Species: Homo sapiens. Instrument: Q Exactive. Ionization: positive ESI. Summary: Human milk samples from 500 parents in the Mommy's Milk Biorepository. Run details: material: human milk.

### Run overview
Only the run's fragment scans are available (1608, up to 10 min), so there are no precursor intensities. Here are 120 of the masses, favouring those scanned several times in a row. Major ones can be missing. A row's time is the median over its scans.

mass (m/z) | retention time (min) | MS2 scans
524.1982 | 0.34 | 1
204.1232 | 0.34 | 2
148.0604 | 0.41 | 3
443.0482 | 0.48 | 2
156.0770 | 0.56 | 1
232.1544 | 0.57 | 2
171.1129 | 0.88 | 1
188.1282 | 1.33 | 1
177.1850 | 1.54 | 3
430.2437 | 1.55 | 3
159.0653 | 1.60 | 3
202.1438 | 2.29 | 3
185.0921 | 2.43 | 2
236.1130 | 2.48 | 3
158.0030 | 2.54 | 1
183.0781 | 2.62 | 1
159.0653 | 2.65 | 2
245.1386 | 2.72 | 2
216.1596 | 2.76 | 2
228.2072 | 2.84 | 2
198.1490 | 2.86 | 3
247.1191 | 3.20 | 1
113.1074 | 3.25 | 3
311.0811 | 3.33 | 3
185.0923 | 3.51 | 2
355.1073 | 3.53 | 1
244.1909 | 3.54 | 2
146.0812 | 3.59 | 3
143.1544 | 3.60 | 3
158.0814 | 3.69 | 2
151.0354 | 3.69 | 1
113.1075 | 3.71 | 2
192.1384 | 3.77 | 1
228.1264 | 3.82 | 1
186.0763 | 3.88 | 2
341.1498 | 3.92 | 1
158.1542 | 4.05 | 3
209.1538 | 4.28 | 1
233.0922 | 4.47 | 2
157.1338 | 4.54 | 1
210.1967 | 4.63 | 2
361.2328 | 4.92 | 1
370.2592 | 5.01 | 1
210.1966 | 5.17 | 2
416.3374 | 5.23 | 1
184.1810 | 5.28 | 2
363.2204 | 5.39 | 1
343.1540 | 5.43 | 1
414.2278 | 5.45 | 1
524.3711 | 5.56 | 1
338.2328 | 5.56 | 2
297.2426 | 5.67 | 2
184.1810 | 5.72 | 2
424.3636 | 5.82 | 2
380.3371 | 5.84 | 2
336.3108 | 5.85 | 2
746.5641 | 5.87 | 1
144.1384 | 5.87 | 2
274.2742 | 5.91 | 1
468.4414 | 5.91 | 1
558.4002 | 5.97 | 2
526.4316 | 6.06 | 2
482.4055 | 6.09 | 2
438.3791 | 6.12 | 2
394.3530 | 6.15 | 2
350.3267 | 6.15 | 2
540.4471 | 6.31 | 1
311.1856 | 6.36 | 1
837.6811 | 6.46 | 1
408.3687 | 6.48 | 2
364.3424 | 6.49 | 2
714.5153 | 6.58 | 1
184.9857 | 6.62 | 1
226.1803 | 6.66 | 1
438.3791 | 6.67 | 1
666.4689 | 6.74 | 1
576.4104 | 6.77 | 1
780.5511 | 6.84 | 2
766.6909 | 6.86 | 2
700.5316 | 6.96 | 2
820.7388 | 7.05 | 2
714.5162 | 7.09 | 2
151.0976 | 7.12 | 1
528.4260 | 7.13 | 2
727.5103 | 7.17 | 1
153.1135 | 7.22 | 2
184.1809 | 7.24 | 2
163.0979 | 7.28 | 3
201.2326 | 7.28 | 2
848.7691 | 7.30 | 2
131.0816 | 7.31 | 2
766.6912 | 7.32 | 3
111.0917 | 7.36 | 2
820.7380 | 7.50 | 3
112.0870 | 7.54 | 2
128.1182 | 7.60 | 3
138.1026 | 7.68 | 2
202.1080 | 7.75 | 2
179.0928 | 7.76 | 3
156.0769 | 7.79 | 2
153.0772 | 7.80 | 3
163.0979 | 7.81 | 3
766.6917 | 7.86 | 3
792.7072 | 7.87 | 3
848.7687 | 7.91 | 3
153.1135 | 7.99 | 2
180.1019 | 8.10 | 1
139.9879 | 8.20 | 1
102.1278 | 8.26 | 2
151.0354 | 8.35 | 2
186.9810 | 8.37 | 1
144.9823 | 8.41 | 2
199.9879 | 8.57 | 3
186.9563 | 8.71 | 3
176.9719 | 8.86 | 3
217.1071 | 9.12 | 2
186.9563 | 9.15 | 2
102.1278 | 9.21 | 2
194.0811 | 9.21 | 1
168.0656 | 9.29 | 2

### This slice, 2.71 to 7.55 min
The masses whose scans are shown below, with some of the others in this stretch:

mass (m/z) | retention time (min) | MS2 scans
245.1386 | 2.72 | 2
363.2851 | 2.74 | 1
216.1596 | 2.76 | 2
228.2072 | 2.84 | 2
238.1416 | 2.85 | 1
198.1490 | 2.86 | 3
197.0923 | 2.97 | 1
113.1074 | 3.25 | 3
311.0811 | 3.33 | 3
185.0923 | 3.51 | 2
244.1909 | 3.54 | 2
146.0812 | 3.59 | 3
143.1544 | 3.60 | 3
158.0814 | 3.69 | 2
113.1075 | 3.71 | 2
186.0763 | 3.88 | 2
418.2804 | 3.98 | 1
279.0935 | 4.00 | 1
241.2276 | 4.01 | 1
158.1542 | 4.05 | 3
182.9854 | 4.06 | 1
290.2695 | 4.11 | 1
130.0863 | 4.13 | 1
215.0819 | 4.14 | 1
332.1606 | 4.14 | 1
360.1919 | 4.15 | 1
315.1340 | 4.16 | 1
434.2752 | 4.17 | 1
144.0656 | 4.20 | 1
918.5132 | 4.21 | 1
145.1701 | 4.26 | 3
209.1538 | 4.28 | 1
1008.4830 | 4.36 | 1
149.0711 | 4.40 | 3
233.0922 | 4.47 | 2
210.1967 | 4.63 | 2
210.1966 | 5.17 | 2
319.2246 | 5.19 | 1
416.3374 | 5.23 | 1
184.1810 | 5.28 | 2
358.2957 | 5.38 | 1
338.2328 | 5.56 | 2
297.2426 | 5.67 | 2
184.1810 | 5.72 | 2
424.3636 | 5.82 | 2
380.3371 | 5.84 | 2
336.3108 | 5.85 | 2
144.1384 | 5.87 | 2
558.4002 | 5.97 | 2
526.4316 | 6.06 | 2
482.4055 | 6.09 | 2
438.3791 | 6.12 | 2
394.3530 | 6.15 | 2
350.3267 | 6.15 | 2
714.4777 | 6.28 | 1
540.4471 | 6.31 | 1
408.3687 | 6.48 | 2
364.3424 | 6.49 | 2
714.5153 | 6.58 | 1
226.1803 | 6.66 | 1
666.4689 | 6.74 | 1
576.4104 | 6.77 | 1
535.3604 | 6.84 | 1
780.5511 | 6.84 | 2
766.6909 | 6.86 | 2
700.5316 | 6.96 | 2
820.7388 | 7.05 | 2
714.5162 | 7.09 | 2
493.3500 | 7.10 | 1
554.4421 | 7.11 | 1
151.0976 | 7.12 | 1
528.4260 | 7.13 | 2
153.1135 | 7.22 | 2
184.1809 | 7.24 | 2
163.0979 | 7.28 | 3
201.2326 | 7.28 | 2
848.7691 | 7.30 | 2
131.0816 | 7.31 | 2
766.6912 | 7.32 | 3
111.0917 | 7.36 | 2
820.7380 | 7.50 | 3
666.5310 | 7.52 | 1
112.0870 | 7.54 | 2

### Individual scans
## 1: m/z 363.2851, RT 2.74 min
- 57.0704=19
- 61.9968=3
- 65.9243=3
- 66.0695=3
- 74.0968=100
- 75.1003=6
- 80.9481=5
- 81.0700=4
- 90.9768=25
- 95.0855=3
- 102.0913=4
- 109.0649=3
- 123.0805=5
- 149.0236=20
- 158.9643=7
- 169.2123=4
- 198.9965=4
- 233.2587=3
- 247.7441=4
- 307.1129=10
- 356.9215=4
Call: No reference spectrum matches. Ranked ion formulas (unconfirmed): C18H39N2O5+ 0.20. Low-mass fragments fit 74.0968 C4H12N+, 57.0704 C4H9+.

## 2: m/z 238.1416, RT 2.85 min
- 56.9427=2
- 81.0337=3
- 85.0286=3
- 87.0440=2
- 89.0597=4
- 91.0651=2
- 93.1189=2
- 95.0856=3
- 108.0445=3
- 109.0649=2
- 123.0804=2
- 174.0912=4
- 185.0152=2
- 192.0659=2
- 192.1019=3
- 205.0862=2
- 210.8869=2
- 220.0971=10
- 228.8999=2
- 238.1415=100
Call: Ion formula probably C11H21NNaO3+. Another ion of the same compound would help confirm this.

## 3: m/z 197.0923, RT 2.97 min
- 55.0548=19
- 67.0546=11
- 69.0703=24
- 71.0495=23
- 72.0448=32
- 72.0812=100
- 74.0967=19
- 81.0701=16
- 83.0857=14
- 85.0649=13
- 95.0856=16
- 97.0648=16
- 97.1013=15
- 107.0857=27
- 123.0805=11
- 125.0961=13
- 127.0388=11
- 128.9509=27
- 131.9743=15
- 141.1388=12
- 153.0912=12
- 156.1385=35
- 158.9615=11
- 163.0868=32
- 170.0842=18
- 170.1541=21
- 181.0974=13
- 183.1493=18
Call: Ion formula probably C9H13N2O3+.
Peak assignments: 55.0548 C4H7+; 67.0546 C5H7+; 69.0703 C5H9+; 71.0495 C4H7O+; 72.0448 C3H6NO+; 72.0812 C4H10N+; 81.0701 C6H9+; 83.0857 C6H11+; 85.0649 C5H9O+; 95.0856 C7H11+; 97.0648 C6H9O+; 97.1013 C7H13+ loss of C2N2O3; 107.0857 C8H11+ loss of CH2N2O3; 123.0805 C8H11O+ loss of CH2N2O2; 125.0961 C8H13O+ loss of CN2O2; 127.0388 C6H7O3+ loss of C3H6N2

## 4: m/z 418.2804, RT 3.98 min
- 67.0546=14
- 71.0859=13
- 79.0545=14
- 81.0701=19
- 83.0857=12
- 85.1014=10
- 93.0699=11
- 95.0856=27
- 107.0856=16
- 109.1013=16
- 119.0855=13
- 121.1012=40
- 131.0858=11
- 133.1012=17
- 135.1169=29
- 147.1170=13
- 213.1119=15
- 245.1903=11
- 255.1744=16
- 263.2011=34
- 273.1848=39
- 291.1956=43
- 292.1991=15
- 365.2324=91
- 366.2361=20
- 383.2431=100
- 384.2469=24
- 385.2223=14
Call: A weak lead: MG 18:3;O3, C21H36O7, [M+NH4]+.
Peak assignments: 67.0546 C5H7+; 71.0859 C5H11+; 79.0545 C6H7+; 81.0701 C6H9+; 83.0857 C6H11+; 85.1014 C6H13+; 93.0699 C7H9+; 95.0856 C7H11+; 107.0856 C8H11+; 109.1013 C8H13+; 119.0855 C9H11+; 121.1012 C9H13+; 131.0858 C10H11+; 133.1012 C10H13+; 135.1169 C10H15+; 147.1170 C11H15+; 213.1119 C11H17O4+; 255.1744 C18H23O+; 273.1848 C18H25O2+; 291.1956 C18H27O3+; 365.2324 C21H33O5+ loss of 2 H2O + NH3; 383.2431 C21H35O6+ loss of H2O + NH3

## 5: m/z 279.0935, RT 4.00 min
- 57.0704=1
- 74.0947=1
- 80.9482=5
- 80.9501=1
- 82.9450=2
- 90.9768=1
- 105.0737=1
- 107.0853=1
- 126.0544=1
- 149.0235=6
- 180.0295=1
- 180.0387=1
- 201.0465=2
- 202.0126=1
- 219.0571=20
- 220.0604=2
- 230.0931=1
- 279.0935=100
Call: Ion formula probably C18H16OP+.

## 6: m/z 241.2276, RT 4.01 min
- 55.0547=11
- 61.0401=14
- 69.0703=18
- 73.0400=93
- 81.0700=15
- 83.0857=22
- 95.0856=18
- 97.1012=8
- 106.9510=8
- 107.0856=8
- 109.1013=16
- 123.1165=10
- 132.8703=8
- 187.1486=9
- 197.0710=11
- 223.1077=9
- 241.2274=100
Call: C14H29N2O+; most likely C14H28N2O as [M+H]+. No structure assigned.
Peak assignments: 55.0547 C4H7+; 69.0703 C5H9+; 73.0400 C2H5N2O+; 81.0700 C6H9+; 83.0857 C6H11+; 95.0856 C7H11+; 97.1012 C7H13+; 107.0856 C8H11+; 109.1013 C8H13+; 123.1165 C9H15+; 241.2274 C14H29N2O+ precursor

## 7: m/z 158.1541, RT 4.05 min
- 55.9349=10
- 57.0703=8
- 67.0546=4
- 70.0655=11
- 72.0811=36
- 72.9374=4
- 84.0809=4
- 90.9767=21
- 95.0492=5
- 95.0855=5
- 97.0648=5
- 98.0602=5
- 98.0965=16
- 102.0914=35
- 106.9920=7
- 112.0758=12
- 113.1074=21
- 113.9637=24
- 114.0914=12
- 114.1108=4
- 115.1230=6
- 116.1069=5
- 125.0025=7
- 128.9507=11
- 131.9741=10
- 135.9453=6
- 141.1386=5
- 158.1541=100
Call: C9H20NO+; most likely C9H19NO as [M+H]+. No structure assigned.

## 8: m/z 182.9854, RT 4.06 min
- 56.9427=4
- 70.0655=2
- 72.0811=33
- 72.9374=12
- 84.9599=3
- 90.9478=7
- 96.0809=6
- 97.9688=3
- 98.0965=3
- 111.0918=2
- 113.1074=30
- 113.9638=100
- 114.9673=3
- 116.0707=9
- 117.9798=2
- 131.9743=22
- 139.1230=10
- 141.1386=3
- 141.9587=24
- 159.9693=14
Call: Reads as inorganic or metal-containing ion.

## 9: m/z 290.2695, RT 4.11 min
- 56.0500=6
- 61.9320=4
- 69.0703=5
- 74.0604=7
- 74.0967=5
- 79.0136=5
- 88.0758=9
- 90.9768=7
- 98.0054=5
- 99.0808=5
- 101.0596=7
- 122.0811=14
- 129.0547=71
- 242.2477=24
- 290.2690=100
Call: Composition C16H36NO3+; not identified further.

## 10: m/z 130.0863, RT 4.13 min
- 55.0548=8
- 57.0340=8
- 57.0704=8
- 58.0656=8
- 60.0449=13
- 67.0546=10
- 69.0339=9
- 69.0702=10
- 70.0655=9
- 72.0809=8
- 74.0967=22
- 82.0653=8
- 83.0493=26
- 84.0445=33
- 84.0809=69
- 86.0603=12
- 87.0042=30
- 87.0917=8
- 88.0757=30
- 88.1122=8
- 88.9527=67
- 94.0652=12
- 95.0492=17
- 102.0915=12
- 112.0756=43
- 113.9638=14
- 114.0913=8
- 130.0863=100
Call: C6H12NO2+; most likely C6H11NO2 as [M+H]+. No structure assigned.
Peak assignments: 55.0548 C4H7+ loss of C2H5NO2; 57.0340 C3H5O+ loss of C3H7NO; 57.0704 C4H9+ loss of C2H3NO2; 58.0656 C3H8N+ loss of C3H4O2; 60.0449 C2H6NO+ loss of C4H6O; 67.0546 C5H7+ loss of CH5NO2; 69.0339 C4H5O+ loss of C2H7NO; 69.0702 C5H9+ loss of CH3NO2; 70.0655 C4H8N+ loss of C2H4O2; 72.0809 C4H10N+ loss of C2H2O2; 74.0967 C4H12N+ loss of C2O2; 82.0653 C5H8N+ loss of CH4O2; 83.0493 C5H7O+ loss of CH5NO; 84.0445 C4H6NO+ loss of C2H6O; 84.0809 C5H10N+ loss of CH2O2; 86.0603 C4H8NO+ loss of C2H4O; 88.0757 C4H10NO+ loss of C2H2O; 94.0652 C6H8N+ loss of 2 H2O; 95.0492 C6H7O+ loss of H2O + NH3; 102.0915 C5H12NO+ loss of CO; 112.0756 C6H10NO+ loss of H2O; 130.0863 C6H12NO2+ precursor

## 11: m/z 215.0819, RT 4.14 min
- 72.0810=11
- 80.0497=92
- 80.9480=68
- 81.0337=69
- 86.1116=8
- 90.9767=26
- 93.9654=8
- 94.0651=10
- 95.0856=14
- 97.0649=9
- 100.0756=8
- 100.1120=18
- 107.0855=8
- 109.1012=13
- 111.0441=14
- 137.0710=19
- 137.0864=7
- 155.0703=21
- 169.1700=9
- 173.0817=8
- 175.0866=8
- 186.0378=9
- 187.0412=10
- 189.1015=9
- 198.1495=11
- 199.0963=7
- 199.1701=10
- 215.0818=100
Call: Composition C12H11N2O2+; not identified further. A better scan would help confirm this.

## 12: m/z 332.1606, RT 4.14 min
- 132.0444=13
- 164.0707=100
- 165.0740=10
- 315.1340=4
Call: [M+NH4]+ of C17H18N2O4, probably COC(=O)Nc1ccc(Cc2ccc(NC(=O)OC)cc2)cc1. Likely class: Benzene and substituted derivatives.
Structure candidates for C17H18N2O4 [M+NH4]+, most likely first: 0.80 COC(=O)Nc1ccc(Cc2ccc(NC(=O)OC)cc2)cc1; 0.20 something else
Peak assignments: 132.0444 C8H6NO+; 164.0707 C9H10NO2+ from *Cc1ccc(NC(=O)OC)cc1

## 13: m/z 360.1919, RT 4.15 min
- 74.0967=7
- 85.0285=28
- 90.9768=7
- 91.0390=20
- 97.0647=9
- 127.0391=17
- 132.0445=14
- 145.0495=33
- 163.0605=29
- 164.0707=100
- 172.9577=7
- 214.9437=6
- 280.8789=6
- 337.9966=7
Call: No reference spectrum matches. Ranked ion formulas (unconfirmed): C19H26N3O4+ 0.80. If right, neutral C19H25N3O4, [M+H]+. If C19H26N3O4+: assigned ions: 164.0707 C9H10NO2+, 145.0495 C6H9O4+, 132.0445 C8H6NO+, 127.0391 C6H7O3+, 97.0647 C6H9O+, 91.0390 C3H7O3+, 85.0285 C4H5O2+, 74.0967 C4H12N+.

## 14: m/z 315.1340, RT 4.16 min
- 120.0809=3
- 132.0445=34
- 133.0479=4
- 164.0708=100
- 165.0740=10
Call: Elutes with scan 12, and the two masses fit one molecule, C17H18N2O4, as [M+NH4]+ there and [M+H]+ here. [M+H]+ of C17H18N2O4, probably COC(=O)Nc1ccc(Cc2ccc(NC(=O)OC)cc2)cc1. Likely class: Benzene and substituted derivatives.
Structure candidates for C17H18N2O4 [M+H]+, most likely first: 0.74 COC(=O)Nc1ccc(Cc2ccc(NC(=O)OC)cc2)cc1; 0.26 something else
Peak assignments: 132.0445 C8H6NO+; 164.0708 C9H10NO2+ from *Cc1ccc(NC(=O)OC)cc1

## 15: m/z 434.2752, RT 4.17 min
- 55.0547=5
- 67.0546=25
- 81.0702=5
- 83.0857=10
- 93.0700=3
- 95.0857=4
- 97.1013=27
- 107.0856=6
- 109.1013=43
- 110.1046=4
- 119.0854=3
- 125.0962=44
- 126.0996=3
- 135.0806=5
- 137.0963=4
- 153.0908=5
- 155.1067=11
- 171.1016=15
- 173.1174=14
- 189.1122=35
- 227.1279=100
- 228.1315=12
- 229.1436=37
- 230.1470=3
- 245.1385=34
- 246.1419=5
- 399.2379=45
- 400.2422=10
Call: C21H40NO8+; most likely C21H36O8 as [M+NH4]+. No structure assigned.
Peak assignments: 55.0547 C4H7+; 67.0546 C5H7+; 81.0702 C6H9+; 83.0857 C6H11+; 97.1013 C7H13+; 107.0856 C8H11+; 109.1013 C8H13+; 125.0962 C8H13O+; 135.0806 C9H11O+; 153.0908 C9H13O2+; 155.1067 C9H15O2+; 171.1016 C9H15O3+; 173.1174 C9H17O3+; 189.1122 C9H17O4+; 227.1279 C12H19O4+; 229.1436 C12H21O4+; 245.1385 C12H21O5+; 399.2379 C21H35O7+ loss of H2O + NH3

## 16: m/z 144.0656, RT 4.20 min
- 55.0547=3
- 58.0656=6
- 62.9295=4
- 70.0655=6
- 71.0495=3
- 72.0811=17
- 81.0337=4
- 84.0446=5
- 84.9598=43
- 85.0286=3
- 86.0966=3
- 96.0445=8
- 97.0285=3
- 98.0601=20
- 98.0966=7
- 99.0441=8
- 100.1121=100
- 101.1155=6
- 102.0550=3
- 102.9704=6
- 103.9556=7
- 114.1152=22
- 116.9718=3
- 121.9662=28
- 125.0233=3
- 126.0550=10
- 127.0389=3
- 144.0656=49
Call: Composition C6H10NO3+; not identified further. Another ion of the same compound would help confirm this. Some main peaks are unassigned, so the spectrum may be mixed.

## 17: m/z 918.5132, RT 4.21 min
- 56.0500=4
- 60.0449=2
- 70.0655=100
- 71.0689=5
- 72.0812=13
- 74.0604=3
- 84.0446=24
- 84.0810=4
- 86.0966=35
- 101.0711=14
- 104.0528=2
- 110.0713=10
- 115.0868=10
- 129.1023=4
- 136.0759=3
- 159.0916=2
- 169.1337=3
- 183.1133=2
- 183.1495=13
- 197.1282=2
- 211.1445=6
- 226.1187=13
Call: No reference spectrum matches. No confident formula. Low-mass fragments fit 115.0868 C5H11N2O+, 110.0713 C5H8N3+, 101.0711 C4H9N2O+, 86.0966 C5H12N+, 84.0446 C4H6NO+, 72.0812 C4H10N+, 70.0655 C4H8N+. Commonly read as 86.0966 (leucine or isoleucine immonium), 84.0446 (glutamate or glutamine fragment), 70.0655 (proline immonium), though other structures fit.

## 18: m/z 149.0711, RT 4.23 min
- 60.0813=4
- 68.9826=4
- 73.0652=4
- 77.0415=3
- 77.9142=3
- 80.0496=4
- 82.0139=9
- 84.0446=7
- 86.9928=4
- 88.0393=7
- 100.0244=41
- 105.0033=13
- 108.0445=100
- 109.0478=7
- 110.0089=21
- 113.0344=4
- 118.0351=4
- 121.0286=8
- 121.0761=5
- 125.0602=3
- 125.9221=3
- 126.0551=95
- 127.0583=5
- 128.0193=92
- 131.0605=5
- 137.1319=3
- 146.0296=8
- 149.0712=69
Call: Composition C8H9N2O+; not identified further. A better scan would help confirm this. Some main peaks are unassigned, so the spectrum may be mixed.

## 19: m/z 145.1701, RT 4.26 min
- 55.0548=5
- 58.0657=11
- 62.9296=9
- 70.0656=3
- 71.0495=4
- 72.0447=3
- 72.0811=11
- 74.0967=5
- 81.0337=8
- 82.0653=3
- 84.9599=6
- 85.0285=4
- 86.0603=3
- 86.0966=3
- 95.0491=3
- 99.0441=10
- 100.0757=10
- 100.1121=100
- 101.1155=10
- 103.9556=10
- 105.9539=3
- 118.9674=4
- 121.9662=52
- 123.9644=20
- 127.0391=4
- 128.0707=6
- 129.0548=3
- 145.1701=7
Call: C8H21N2+; most likely C8H20N2 as [M+H]+. No structure assigned. Likely class: Organonitrogen compounds.
Structure candidates for C8H20N2 [M+H]+, most likely first: 0.32 N,N'-diethylbutane-1,4-diamine, CCNCCCCNCC; 0.68 something else
Peak assignments: 55.0548 C4H7+; 58.0657 C3H8N+ loss of C5H13N; 72.0811 C4H10N+ loss of C4H11N; 74.0967 C4H12N+ loss of C4H9N; 100.1121 C6H14N+ loss of C2H7N; 145.1701 C8H21N2+ precursor

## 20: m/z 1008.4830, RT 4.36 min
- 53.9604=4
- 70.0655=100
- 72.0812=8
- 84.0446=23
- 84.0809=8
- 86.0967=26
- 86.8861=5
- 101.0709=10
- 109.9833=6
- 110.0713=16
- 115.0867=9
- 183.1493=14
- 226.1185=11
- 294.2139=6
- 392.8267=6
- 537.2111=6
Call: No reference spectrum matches. No confident formula. Low-mass fragments fit 115.0867 C5H11N2O+, 110.0713 C5H8N3+, 101.0709 C4H9N2O+, 86.0967 C5H12N+, 84.0809 C5H10N+, 84.0446 C4H6NO+, 72.0812 C4H10N+, 70.0655 C4H8N+. Commonly read as 110.0713 (histidine immonium), 86.0967 (leucine or isoleucine immonium), 84.0446 (glutamate or glutamine fragment), though other structures fit.

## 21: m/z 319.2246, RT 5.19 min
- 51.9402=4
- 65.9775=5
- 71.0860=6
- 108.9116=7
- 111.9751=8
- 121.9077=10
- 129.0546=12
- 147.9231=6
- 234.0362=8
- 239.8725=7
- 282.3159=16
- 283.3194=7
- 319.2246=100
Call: Composition C18H32NaO3+; not identified further. Another ion of the same compound would help confirm this.

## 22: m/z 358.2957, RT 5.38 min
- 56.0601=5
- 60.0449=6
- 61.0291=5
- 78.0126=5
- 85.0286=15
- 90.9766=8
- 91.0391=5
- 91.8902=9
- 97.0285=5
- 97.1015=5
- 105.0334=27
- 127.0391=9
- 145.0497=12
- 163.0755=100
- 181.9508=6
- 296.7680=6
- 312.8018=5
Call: Ion formula probably C20H40NO4+. Another ion of the same compound would help confirm this.
Peak assignments: 60.0449 C2H6NO+; 61.0291 C2H5O2+; 85.0286 C4H5O2+; 91.0391 C3H7O3+; 97.0285 C5H5O2+; 97.1015 C7H13+; 105.0334 C7H5O+; 127.0391 C6H7O3+; 145.0497 C6H9O4+; 163.0755 C10H11O2+

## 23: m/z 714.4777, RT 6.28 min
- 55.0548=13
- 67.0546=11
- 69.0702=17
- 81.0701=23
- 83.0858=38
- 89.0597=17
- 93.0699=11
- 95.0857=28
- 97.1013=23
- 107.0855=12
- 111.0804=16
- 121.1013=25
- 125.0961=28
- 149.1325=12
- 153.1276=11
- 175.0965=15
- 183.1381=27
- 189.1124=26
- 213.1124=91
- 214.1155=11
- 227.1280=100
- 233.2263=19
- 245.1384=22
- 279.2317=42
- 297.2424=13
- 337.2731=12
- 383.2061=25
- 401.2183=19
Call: Ion formula probably C38H68NO11+.
Peak assignments: 55.0548 C4H7+; 67.0546 C5H7+; 69.0702 C5H9+; 81.0701 C6H9+; 83.0858 C6H11+; 93.0699 C7H9+; 95.0857 C7H11+; 97.1013 C7H13+; 107.0855 C8H11+; 111.0804 C7H11O+; 121.1013 C9H13+; 125.0961 C8H13O+; 149.1325 C11H17+; 153.1276 C10H17O+; 175.0965 C8H15O4+; 183.1381 C11H19O2+; 189.1124 C9H17O4+; 213.1124 C11H17O4+; 227.1280 C12H19O4+; 233.2263 C17H29+; 245.1384 C12H21O5+; 279.2317 C18H31O2+; 297.2424 C18H33O3+; 337.2731 C21H37O3+; 383.2061 C20H31O7+; 401.2183 C20H33O8+

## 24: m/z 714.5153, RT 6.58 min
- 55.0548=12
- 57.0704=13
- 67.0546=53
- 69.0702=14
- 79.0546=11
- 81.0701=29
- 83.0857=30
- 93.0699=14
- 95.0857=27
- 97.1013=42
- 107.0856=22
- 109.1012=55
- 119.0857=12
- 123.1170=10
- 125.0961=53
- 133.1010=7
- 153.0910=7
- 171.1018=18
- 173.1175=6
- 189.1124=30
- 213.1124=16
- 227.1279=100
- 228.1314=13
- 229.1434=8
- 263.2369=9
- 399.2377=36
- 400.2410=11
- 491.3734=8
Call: Ion formula probably C39H72NO10+.
Peak assignments: 55.0548 C4H7+; 57.0704 C4H9+; 67.0546 C5H7+; 69.0702 C5H9+; 79.0546 C6H7+; 81.0701 C6H9+; 83.0857 C6H11+; 93.0699 C7H9+; 95.0857 C7H11+; 97.1013 C7H13+; 107.0856 C8H11+; 109.1012 C8H13+; 119.0857 C9H11+; 123.1170 C9H15+; 125.0961 C8H13O+; 133.1010 C10H13+; 153.0910 C9H13O2+; 171.1018 C9H15O3+; 173.1175 C9H17O3+; 189.1124 C9H17O4+; 213.1124 C11H17O4+; 227.1279 C12H19O4+; 229.1434 C12H21O4+; 263.2369 C18H31O+; 399.2377 C21H35O7+; 491.3734 C30H51O5+

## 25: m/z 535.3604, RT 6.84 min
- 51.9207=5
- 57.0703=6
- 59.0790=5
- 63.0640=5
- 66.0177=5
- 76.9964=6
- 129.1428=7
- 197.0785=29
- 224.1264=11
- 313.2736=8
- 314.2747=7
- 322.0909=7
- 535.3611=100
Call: Ion formula probably C29H52NaO7+.
Peak assignments: 57.0703 C4H9+; 197.0785 C8H14NaO4+; 313.2736 C19H37O3+; 535.3611 C29H52NaO7+ precursor

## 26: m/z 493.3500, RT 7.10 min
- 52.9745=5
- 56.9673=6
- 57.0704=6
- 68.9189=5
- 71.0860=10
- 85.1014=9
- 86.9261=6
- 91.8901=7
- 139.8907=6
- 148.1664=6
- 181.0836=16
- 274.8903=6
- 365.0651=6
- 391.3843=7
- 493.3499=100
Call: Ion formula probably C27H50NaO6+.

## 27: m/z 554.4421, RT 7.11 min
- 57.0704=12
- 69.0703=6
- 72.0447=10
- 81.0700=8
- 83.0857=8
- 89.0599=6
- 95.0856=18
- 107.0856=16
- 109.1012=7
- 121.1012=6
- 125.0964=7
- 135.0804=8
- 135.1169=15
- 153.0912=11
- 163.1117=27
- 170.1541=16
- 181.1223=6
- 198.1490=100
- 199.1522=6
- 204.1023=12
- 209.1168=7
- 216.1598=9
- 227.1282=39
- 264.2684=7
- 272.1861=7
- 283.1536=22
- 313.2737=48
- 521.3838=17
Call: Ion formula probably C32H60NO6+.
Peak assignments: 57.0704 C4H9+; 69.0703 C5H9+; 72.0447 C3H6NO+; 81.0700 C6H9+; 83.0857 C6H11+; 95.0856 C7H11+; 107.0856 C8H11+; 109.1012 C8H13+; 121.1012 C9H13+; 125.0964 C8H13O+; 135.0804 C9H11O+; 135.1169 C10H15+; 153.0912 C9H13O2+; 163.1117 C11H15O+; 170.1541 C10H20NO+; 181.1223 C11H17O2+; 198.1490 C11H20NO2+; 204.1023 C12H14NO2+; 209.1168 C12H17O3+; 216.1598 C11H22NO3+; 227.1282 C12H19O4+; 264.2684 C18H34N+; 272.1861 C14H26NO4+; 283.1536 C15H23O5+; 313.2737 C19H37O3+

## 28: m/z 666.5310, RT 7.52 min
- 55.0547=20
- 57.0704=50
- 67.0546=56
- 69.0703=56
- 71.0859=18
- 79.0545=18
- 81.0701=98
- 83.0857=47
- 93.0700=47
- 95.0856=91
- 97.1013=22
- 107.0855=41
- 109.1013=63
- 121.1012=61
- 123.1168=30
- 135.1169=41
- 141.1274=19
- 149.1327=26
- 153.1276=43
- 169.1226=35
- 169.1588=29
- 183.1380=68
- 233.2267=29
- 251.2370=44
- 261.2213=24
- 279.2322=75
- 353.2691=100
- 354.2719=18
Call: Ion formula probably C39H72NO7+.
Peak assignments: 55.0547 C4H7+; 57.0704 C4H9+; 67.0546 C5H7+; 69.0703 C5H9+; 71.0859 C5H11+; 79.0545 C6H7+; 81.0701 C6H9+; 83.0857 C6H11+; 93.0700 C7H9+; 95.0856 C7H11+; 97.1013 C7H13+; 107.0855 C8H11+; 109.1013 C8H13+; 121.1012 C9H13+; 123.1168 C9H15+; 135.1169 C10H15+; 141.1274 C9H17O+; 149.1327 C11H17+; 153.1276 C10H17O+; 169.1226 C10H17O2+; 169.1588 C11H21O+; 183.1380 C11H19O2+; 233.2267 C17H29+; 251.2370 C17H31O+; 261.2213 C18H29O+; 279.2322 C18H31O2+; 353.2691 C21H37O4+

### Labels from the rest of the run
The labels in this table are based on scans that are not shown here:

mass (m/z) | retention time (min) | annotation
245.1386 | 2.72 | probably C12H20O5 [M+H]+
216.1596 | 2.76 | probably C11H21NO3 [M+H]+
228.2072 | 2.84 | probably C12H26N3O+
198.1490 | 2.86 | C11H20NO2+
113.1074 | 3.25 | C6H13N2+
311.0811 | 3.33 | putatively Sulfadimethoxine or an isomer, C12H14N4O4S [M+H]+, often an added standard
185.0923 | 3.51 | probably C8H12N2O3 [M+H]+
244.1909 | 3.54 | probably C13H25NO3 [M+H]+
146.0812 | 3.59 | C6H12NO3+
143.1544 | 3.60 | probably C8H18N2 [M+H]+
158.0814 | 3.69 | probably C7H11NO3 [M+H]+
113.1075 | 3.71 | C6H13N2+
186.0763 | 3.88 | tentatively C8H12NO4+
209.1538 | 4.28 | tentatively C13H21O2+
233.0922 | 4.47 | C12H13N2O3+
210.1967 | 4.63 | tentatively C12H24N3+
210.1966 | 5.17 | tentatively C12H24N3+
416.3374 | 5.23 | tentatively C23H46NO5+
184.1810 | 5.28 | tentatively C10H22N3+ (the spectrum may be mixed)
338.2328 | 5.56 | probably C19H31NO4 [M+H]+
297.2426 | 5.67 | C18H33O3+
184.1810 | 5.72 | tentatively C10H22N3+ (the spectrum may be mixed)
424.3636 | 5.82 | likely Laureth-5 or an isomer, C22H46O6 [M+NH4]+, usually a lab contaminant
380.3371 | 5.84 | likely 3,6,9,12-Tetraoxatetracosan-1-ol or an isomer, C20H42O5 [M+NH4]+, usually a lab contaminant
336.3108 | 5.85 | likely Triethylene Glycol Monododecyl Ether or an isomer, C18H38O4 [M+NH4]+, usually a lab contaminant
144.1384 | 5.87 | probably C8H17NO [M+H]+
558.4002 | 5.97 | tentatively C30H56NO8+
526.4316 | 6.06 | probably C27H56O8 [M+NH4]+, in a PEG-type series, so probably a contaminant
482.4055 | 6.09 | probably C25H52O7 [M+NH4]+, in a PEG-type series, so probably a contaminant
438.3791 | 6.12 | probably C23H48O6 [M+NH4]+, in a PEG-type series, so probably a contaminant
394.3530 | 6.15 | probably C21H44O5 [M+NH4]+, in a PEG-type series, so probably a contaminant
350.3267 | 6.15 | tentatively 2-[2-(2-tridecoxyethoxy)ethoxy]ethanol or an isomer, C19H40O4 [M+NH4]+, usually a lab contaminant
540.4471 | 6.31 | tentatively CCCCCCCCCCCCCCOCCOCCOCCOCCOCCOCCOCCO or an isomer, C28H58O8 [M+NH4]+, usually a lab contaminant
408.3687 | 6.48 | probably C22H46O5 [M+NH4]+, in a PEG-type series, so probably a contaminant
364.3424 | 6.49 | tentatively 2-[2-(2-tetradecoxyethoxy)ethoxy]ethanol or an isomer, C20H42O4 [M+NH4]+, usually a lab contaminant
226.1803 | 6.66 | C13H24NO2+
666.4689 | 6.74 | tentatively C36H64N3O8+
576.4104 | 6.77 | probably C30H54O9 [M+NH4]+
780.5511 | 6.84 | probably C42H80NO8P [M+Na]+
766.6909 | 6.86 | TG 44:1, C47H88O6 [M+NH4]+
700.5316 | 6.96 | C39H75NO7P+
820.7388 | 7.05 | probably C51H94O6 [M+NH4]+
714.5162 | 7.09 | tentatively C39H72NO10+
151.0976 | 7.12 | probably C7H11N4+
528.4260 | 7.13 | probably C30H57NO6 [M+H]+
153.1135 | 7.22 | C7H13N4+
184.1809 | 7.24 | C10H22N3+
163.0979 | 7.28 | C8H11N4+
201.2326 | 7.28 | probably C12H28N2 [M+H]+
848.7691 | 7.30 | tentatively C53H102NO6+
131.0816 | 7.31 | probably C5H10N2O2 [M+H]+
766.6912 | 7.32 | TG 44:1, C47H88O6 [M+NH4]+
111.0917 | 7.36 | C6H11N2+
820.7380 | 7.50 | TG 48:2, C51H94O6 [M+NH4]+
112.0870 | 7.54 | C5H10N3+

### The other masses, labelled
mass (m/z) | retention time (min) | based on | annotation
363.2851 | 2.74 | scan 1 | no label
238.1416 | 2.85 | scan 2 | tentatively C11H21NNaO3+
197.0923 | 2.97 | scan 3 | tentatively C9H13N2O3+
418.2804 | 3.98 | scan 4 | tentatively MG 18:3;O3, C21H36O7 [M+NH4]+
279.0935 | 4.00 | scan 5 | tentatively C18H16OP+
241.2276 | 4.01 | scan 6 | probably C14H28N2O [M+H]+
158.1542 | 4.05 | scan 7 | probably C9H19NO [M+H]+
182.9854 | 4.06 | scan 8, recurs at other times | probably an inorganic or metal-containing ion (perhaps background, or a peak's tail)
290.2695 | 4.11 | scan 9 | probably C16H36NO3+
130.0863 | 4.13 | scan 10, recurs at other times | probably C6H11NO2 [M+H]+ (perhaps background, or a peak's tail)
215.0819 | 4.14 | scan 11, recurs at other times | probably C12H11N2O2+ (perhaps background, or a peak's tail)
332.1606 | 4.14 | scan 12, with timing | probably [M+NH4]+ of the molecule that gives 315.1340 (likely COC(=O)Nc1ccc(Cc2ccc(NC(=O)OC)cc2)cc1), usually a lab contaminant
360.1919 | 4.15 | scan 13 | no label
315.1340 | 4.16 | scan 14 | likely COC(=O)Nc1ccc(Cc2ccc(NC(=O)OC)cc2)cc1, C17H18N2O4 [M+H]+, usually a lab contaminant
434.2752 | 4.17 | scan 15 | probably C21H36O8 [M+NH4]+
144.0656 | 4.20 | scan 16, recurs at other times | probably C6H10NO3+ (the spectrum may be mixed) (perhaps background, or a peak's tail)
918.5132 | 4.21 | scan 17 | no label
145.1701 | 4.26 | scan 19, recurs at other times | probably C8H20N2 [M+H]+ (perhaps background, or a peak's tail)
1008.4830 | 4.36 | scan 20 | no label
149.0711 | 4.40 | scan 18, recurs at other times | probably C8H9N2O+ (the spectrum may be mixed) (perhaps background, or a peak's tail)
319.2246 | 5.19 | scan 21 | probably C18H32NaO3+
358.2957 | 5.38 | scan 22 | tentatively C20H40NO4+
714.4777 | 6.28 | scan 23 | tentatively C38H68NO11+
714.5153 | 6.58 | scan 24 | tentatively C39H72NO10+
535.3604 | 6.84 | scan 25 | tentatively C29H52NaO7+
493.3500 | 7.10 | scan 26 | tentatively C27H50NaO6+
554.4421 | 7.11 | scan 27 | tentatively C32H60NO6+
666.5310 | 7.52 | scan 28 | tentatively C39H72NO7+

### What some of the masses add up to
- At 4.16 min, 2 masses probably come from one molecule, likely COC(=O)Nc1ccc(Cc2ccc(NC(=O)OC)cc2)cc1 (C17H18N2O4), usually a lab contaminant: 315.1340 [M+H]+ and 332.1606 [M+NH4]+.